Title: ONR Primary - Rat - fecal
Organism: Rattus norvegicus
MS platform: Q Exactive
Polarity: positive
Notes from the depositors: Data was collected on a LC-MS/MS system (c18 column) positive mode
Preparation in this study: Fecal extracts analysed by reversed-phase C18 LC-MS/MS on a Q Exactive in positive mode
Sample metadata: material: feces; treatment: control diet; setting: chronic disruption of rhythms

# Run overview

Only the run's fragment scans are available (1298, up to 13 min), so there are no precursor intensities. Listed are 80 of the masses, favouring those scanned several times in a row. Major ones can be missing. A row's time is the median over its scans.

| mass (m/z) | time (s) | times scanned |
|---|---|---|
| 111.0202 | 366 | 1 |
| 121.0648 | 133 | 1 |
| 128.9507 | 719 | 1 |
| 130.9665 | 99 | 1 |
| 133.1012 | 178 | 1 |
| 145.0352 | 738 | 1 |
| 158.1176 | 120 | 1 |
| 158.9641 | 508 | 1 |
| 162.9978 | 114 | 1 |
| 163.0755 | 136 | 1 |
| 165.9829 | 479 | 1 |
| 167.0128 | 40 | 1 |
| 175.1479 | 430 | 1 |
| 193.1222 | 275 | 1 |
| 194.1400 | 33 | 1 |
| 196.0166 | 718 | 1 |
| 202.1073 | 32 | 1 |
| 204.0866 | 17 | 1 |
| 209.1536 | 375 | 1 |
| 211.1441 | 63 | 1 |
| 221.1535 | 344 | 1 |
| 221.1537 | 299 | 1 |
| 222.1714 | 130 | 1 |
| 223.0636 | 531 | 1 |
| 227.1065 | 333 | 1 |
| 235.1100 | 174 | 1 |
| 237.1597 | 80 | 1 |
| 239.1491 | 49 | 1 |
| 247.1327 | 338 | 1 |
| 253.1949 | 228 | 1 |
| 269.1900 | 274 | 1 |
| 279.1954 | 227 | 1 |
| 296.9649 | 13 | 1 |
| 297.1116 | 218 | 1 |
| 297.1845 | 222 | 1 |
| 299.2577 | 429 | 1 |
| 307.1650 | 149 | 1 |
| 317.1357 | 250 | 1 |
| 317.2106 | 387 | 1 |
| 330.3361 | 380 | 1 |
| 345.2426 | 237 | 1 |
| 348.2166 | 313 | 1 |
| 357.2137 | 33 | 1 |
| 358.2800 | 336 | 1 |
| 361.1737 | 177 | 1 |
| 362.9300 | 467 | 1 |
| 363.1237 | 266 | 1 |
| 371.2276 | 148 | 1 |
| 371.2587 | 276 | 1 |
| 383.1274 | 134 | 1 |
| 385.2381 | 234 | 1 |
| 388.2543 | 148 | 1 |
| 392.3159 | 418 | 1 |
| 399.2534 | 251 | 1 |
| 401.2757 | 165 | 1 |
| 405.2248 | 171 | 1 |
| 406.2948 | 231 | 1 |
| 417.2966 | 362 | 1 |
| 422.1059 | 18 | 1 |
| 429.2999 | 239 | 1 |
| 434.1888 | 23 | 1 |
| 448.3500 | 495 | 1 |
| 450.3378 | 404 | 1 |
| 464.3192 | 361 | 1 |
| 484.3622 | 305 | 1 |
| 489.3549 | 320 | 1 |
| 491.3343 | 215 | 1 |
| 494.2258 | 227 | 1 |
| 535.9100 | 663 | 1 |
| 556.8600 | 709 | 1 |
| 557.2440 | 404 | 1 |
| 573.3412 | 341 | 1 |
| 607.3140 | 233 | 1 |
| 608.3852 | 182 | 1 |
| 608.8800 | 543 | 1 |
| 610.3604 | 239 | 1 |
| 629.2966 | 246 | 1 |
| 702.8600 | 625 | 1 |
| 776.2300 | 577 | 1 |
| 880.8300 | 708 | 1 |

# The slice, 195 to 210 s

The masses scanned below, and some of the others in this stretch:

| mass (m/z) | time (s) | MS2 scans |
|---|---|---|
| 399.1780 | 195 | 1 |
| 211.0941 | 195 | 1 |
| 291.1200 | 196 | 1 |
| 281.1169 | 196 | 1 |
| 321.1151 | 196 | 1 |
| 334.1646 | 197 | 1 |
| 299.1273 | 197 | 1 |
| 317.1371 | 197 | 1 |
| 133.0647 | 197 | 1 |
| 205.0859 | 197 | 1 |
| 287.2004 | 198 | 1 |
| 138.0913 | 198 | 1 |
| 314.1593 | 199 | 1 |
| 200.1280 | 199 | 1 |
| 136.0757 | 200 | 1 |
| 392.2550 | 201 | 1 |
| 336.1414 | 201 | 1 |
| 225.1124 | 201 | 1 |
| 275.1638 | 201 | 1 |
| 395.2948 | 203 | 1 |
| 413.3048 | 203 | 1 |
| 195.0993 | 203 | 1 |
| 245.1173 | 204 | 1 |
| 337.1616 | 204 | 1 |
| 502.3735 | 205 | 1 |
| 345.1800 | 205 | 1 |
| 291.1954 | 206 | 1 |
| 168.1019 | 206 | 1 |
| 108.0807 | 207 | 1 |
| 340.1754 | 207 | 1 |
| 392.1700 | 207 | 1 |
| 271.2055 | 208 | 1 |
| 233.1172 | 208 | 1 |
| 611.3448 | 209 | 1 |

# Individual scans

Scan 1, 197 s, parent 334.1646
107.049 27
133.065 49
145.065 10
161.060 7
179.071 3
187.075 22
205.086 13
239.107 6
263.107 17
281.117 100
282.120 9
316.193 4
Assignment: Ion formula C18H24NO5+; adduct and structure open. (p = 1.00).
Annotated peaks: 107.049 C7H7O+; 133.065 C9H9O+; 145.065 C10H9O+; 161.060 C10H9O2+; 187.075 C12H11O2+; 205.086 C12H13O3+; 239.107 C16H15O2+; 263.107 C18H15O2+; 281.117 C18H17O3+ (2 H2O + NH3 lost)

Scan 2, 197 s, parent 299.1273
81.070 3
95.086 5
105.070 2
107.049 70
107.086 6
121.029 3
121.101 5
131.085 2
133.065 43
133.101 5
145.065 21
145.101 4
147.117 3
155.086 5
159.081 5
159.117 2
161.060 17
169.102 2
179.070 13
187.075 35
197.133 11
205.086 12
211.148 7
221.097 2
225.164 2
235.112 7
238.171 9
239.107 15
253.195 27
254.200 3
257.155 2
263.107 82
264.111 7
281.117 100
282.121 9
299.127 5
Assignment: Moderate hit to Enterolactone, O=C1OCC(Cc2cccc(O)c2)C1Cc1cccc(O)c1; C18H18O4 as [M+H]+. The formula is firmer than the structure. (Lignans, neolignans and related compounds > Furanoid lignans).
Annotated peaks: 107.049 C7H7O+; 133.065 C9H9O+; 145.065 C10H9O+; 159.081 C11H11O+; 161.060 C10H9O2+; 179.070 C10H11O3+; 187.075 C12H11O2+; 205.086 C12H13O3+ (C6H6O lost); 235.112 C17H15O+ (CH2O2 + H2O lost); 239.107 C16H15O2+ (C2H4O2 lost); 263.107 C18H15O2+ (2 H2O lost); 281.117 C18H17O3+ (H2O lost); 299.127 C18H19O4+ (precursor)

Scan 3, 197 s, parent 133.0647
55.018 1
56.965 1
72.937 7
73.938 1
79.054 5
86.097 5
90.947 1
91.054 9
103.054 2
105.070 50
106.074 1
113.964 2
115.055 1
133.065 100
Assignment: Ion formula C9H9O+; adduct and structure open. (p = 1.00).
Annotated peaks: 79.054 C6H7+ (C3H2O lost); 91.054 C7H7+ (C2H2O lost); 105.070 C8H9+ (CO lost); 133.065 C9H9O+ (precursor)

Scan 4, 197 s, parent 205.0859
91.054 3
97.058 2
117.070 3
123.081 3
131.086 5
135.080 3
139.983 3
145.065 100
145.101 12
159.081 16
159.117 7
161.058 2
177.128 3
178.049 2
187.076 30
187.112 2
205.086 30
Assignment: Ion formula C12H13O3+; adduct and structure open. (p = 1.00).
Annotated peaks: 131.086 C10H11+ (C2H2O3 lost); 145.065 C10H9O+ (C2H4O2 lost); 159.081 C11H11O+ (CH2O2 lost); 187.076 C12H11O2+ (H2O lost); 205.086 C12H13O3+ (precursor)

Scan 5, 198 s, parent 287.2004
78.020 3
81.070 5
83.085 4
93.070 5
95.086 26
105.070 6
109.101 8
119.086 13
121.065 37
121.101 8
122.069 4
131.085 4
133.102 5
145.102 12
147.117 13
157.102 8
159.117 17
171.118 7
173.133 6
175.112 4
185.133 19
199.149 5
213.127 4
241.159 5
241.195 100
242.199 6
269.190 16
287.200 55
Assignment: Ion formula C19H27O2+; adduct and structure open. (p = 1.00).
Annotated peaks: 81.070 C6H9+; 93.070 C7H9+; 95.086 C7H11+; 105.070 C8H9+; 109.101 C8H13+; 119.086 C9H11+; 121.065 C8H9O+; 121.101 C9H13+; 133.102 C10H13+; 145.102 C11H13+; 147.117 C11H15+; 157.102 C12H13+; 159.117 C12H15+; 173.133 C13H17+; 175.112 C12H15O+; 185.133 C14H17+; 199.149 C15H19+ (C4H8O2 lost); 213.127 C15H17O+ (C4H10O lost); 241.159 C17H21O+ (C2H6O lost); 241.195 C18H25+ (CH2O2 lost); 269.190 C19H25O+ (H2O lost); 287.200 C19H27O2+ (precursor)

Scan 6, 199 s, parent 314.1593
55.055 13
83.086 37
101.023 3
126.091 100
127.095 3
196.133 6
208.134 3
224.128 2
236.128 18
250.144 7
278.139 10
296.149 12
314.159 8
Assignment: Ion formula C15H24NO6+; adduct and structure open. (p = 0.97). Class: Carboxylic acids and derivatives.
Annotated peaks: 55.055 C4H7+; 83.086 C6H11+; 126.091 C7H12NO+; 196.133 C11H18NO2+; 236.128 C13H18NO3+ (C2H6O3 lost); 250.144 C14H20NO3+ (CH2O2 + H2O lost); 278.139 C15H20NO4+ (2 H2O lost); 296.149 C15H22NO5+ (H2O lost); 314.159 C15H24NO6+ (precursor)

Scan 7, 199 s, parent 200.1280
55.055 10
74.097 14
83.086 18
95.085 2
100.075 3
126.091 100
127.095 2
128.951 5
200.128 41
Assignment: Ion formula C10H18NO3+; adduct and structure open. (p = 1.00).
Annotated peaks: 55.055 C4H7+; 74.097 C4H12N+; 83.086 C6H11+; 126.091 C7H12NO+ (C3H6O2 lost); 200.128 C10H18NO3+ (precursor)

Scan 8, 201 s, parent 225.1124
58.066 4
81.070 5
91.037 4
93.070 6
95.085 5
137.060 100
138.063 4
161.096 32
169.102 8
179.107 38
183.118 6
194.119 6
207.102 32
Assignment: C12H17O4+; most likely C12H16O4 as [M+H]+. No structure assigned. (p = 0.95).
Annotated peaks: 81.070 C6H9+; 93.070 C7H9+; 95.085 C7H11+; 137.060 C8H9O2+ (C4H8O2 lost); 161.096 C11H13O+ (CH2O2 + H2O lost); 179.107 C11H15O2+ (CH2O2 lost); 207.102 C12H15O3+ (H2O lost)

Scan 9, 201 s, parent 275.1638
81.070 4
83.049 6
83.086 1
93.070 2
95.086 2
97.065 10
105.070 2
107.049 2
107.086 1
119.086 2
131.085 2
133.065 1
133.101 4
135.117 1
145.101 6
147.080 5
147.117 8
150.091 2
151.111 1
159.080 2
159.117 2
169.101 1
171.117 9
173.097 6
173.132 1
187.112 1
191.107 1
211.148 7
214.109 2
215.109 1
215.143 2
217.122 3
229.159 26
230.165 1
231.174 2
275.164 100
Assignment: Ion formula C17H23O3+; adduct and structure open. (p = 1.00).
Annotated peaks: 81.070 C6H9+; 83.049 C5H7O+; 83.086 C6H11+; 93.070 C7H9+; 95.086 C7H11+; 97.065 C6H9O+; 105.070 C8H9+; 107.049 C7H7O+; 107.086 C8H11+; 119.086 C9H11+; 131.085 C10H11+; 133.065 C9H9O+; 133.101 C10H13+; 135.117 C10H15+; 145.101 C11H13+; 147.080 C10H11O+; 147.117 C11H15+; 151.111 C10H15O+; 159.080 C11H11O+; 159.117 C12H15+; 169.101 C13H13+; 171.117 C13H15+; 173.097 C12H13O+; 173.132 C13H17+; 187.112 C13H15O+ (C4H8O2 lost); 191.107 C12H15O2+ (C5H8O lost); 211.148 C16H19+ (CH2O2 + H2O lost); 215.143 C15H19O+ (C2H4O2 lost); 217.122 C14H17O2+ (C3H6O lost); 229.159 C16H21O+ (CH2O2 lost); 231.174 C16H23O+ (CO2 lost); 275.164 C17H23O3+ (precursor)

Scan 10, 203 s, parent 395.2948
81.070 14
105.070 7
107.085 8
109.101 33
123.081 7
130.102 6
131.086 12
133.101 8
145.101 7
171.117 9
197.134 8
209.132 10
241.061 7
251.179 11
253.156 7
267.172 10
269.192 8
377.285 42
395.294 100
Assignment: Ion formula C27H39O2+; adduct and structure open. (p = 0.99). Class: Steroids and steroid derivatives.
Annotated peaks: 81.070 C6H9+; 105.070 C8H9+; 107.085 C8H11+; 109.101 C8H13+; 123.081 C8H11O+; 131.086 C10H11+; 133.101 C10H13+; 145.101 C11H13+; 171.117 C13H15+; 377.285 C27H37O+ (H2O lost); 395.294 C27H39O2+ (precursor)
Structure candidates, most likely first: Calcipotriol, C=C1C(=CC=C2CCCC3(C)C2CCC3C(C)C=CC(O)C2CC2)CC(O)CC1O as [M+H-H2O]+: 0.34; C=C1C(=CC=C2CCCC3(C)C2CCC3C(C)C=C=CC(C)(C)O)CC(O)CC1O as [M+H-H2O]+: 0.05; C=C1C(=CC=C2CCCC3(C)C2CCC3C(C)C=CCC(C)(O)CO)CC(O)CC1O as [M+H-2H2O]+: 0.05; Cryptogenin, CC(CO)CCC(=O)C(C)C1C(=O)CC2C3CC=C4CC(O)CCC4(C)C3CCC21C as [M+H-2H2O]+: 0.04; none of these: 0.52

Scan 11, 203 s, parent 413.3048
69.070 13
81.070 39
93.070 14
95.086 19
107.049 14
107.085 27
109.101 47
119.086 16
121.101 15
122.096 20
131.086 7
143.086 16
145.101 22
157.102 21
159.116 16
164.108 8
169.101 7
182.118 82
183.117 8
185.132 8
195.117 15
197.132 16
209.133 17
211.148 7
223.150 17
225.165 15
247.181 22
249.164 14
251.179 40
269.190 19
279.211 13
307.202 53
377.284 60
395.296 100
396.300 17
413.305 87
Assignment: Ion formula C27H41O3+; adduct and structure open. (p = 1.00). Class: Steroids and steroid derivatives.
Annotated peaks: 69.070 C5H9+; 81.070 C6H9+; 93.070 C7H9+; 95.086 C7H11+; 107.049 C7H7O+; 107.085 C8H11+; 109.101 C8H13+; 119.086 C9H11+; 121.101 C9H13+; 131.086 C10H11+; 143.086 C11H11+; 145.101 C11H13+; 157.102 C12H13+; 159.116 C12H15+; 169.101 C13H13+; 183.117 C14H15+; 185.132 C14H17+; 195.117 C15H15+; 197.132 C15H17+; 209.133 C16H17+; 211.148 C16H19+; 225.165 C17H21+; 251.179 C19H23+; 269.190 C19H25O+; 279.211 C21H27+; 377.284 C27H37O+ (2 H2O lost); 395.296 C27H39O2+ (H2O lost); 413.305 C27H41O3+ (precursor)

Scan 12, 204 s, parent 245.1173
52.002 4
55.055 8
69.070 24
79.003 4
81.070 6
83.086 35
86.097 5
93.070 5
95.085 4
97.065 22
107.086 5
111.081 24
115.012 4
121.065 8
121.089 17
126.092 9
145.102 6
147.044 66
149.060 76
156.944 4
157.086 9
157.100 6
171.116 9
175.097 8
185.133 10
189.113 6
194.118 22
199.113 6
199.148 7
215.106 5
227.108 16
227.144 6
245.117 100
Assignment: Ion formula C15H17O3+; adduct and structure open. (p = 0.99).
Annotated peaks: 55.055 C4H7+; 69.070 C5H9+; 81.070 C6H9+; 83.086 C6H11+; 93.070 C7H9+; 95.085 C7H11+; 97.065 C6H9O+; 107.086 C8H11+; 111.081 C7H11O+; 121.065 C8H9O+; 145.102 C11H13+; 147.044 C9H7O2+ (C6H10O lost); 149.060 C9H9O2+ (C6H8O lost); 157.086 C8H13O3+ (C7H4 lost); 157.100 C12H13+ (C3H4O3 lost); 171.116 C13H15+ (C2H2O3 lost); 199.113 C14H15O+ (CH2O2 lost); 215.106 C14H15O2+ (CH2O lost); 227.108 C15H15O2+ (H2O lost); 245.117 C15H17O3+ (precursor)

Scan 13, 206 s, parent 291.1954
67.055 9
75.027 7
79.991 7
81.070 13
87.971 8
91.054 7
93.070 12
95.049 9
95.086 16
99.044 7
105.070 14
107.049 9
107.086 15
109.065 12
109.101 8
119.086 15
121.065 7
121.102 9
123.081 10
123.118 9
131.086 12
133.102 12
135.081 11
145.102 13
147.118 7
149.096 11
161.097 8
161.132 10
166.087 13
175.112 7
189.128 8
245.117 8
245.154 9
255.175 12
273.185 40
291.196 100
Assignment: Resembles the [M+H-2H2O]+ spectrum of FA 18:2;O3 (m/z 293.2111); the precursor differs by -H2. That gives C18H27O3+. The scaffold is a hypothesis.
Annotated peaks: 67.055 C5H7+; 81.070 C6H9+; 91.054 C7H7+; 93.070 C7H9+; 95.049 C6H7O+; 95.086 C7H11+; 105.070 C8H9+; 107.049 C7H7O+; 107.086 C8H11+; 109.065 C7H9O+; 109.101 C8H13+; 119.086 C9H11+; 121.065 C8H9O+; 121.102 C9H13+; 123.081 C8H11O+; 123.118 C9H15+; 131.086 C10H11+; 133.102 C10H13+; 135.081 C9H11O+; 145.102 C11H13+; 147.118 C11H15+; 149.096 C10H13O+; 161.097 C11H13O+; 161.132 C12H17+; 255.175 C18H23O+ (2 H2O lost); 273.185 C18H25O2+ (H2O lost); 291.196 C18H27O3+ (precursor)

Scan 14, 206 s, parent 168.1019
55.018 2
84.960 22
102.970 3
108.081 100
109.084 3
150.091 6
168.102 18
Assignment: C9H14NO2+; most likely C9H13NO2 as [M+H]+. No structure assigned. (p = 0.99).
Annotated peaks: 108.081 C7H10N+ (C2H4O2 lost); 150.091 C9H12NO+ (H2O lost); 168.102 C9H14NO2+ (precursor)

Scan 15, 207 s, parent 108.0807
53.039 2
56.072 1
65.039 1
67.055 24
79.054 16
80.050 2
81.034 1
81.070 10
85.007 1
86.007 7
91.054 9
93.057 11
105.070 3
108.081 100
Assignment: Ion formula C7H10N+; adduct and structure open. (p = 1.00).
Annotated peaks: 53.039 C4H5+ (C3H5N lost); 65.039 C5H5+ (C2H5N lost); 67.055 C5H7+ (C2H3N lost); 79.054 C6H7+ (CH3N lost); 80.050 C5H6N+ (C2H4 lost); 81.070 C6H9+ (HCN lost); 91.054 C7H7+ (NH3 lost); 93.057 C6H7N+•; 108.081 C7H10N+ (precursor)

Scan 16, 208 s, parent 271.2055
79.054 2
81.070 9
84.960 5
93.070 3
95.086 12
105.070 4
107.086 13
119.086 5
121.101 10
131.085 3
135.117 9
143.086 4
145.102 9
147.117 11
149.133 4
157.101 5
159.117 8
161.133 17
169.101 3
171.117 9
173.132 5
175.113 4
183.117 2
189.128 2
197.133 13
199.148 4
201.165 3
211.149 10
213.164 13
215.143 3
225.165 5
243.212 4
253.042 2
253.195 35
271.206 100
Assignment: Ion formula C19H27O+; adduct and structure open. (p = 1.00). Class: Steroids and steroid derivatives.
Annotated peaks: 79.054 C6H7+; 81.070 C6H9+; 93.070 C7H9+; 95.086 C7H11+; 105.070 C8H9+; 107.086 C8H11+; 119.086 C9H11+; 121.101 C9H13+; 131.085 C10H11+; 135.117 C10H15+; 143.086 C11H11+; 145.102 C11H13+; 147.117 C11H15+; 149.133 C11H17+; 157.101 C12H13+; 159.117 C12H15+; 161.133 C12H17+; 169.101 C13H13+; 171.117 C13H15+; 173.132 C13H17+ (C6H10O lost); 175.113 C12H15O+ (C7H12 lost); 183.117 C14H15+ (C5H12O lost); 189.128 C13H17O+ (C6H10 lost); 197.133 C15H17+ (C4H10O lost); 199.148 C15H19+ (C4H8O lost); 201.165 C15H21+ (C4H6O lost); 211.149 C16H19+ (C3H8O lost); 213.164 C16H21+ (C3H6O lost); 215.143 C15H19O+ (C4H8 lost); 225.165 C17H21+ (C2H6O lost); 243.212 C18H27+ (CO lost); 253.195 C19H25+ (H2O lost); 271.206 C19H27O+ (precursor)

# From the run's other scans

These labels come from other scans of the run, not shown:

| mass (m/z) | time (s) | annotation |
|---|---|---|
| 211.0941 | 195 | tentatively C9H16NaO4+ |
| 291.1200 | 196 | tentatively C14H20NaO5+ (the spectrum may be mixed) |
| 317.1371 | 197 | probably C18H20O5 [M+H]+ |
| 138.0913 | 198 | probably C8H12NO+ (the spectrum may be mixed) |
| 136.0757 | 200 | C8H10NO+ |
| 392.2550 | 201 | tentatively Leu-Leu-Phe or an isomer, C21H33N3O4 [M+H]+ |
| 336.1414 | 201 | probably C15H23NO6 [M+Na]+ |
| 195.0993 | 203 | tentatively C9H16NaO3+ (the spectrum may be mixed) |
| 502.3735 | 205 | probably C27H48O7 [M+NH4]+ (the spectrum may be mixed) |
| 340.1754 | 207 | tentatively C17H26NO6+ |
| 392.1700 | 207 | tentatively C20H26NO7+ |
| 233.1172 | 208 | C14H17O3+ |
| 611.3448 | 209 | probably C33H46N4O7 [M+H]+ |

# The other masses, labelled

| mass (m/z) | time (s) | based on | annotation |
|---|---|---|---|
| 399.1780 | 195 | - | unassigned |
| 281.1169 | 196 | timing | probably [M+H-H2O]+ of the molecule that gives 299.1273 (tentatively Enterolactone or an isomer) |
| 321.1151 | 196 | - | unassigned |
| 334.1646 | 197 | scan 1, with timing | probably [M+NH4]+ of the molecule that gives 317.1371 (C18H20O5) |
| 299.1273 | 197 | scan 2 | tentatively Enterolactone or an isomer, C18H18O4 [M+H]+ |
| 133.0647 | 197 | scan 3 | C9H9O+ |
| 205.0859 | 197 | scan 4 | C12H13O3+ |
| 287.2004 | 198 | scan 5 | C19H27O2+ |
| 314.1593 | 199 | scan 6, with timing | probably [M+H]+ of the molecule that gives 336.1414 (C15H23NO6) |
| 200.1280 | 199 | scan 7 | C10H18NO3+ |
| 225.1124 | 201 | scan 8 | probably C12H16O4 [M+H]+ |
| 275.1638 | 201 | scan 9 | C17H23O3+ |
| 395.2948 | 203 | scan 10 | C27H39O2+ |
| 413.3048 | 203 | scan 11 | C27H41O3+ |
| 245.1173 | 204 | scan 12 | C15H17O3+ |
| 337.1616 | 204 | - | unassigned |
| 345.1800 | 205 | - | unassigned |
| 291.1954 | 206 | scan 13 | C18H27O3+ |
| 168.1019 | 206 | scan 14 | probably C9H13NO2 [M+H]+ |
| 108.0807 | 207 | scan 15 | C7H10N+ |
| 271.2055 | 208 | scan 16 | C19H27O+ |

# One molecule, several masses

- At 197 s, 2 masses probably come from one molecule, tentatively Enterolactone or an isomer (C18H18O4): 299.1273 [M+H]+ and 281.1169 [M+H-H2O]+.
- At 197 s, 2 masses probably come from one molecule, C18H20O5: 317.1371 [M+H]+ and 334.1646 [M+NH4]+.
- At 201 s, 2 masses probably come from one molecule, C15H23NO6: 336.1414 [M+Na]+ and 314.1593 [M+H]+.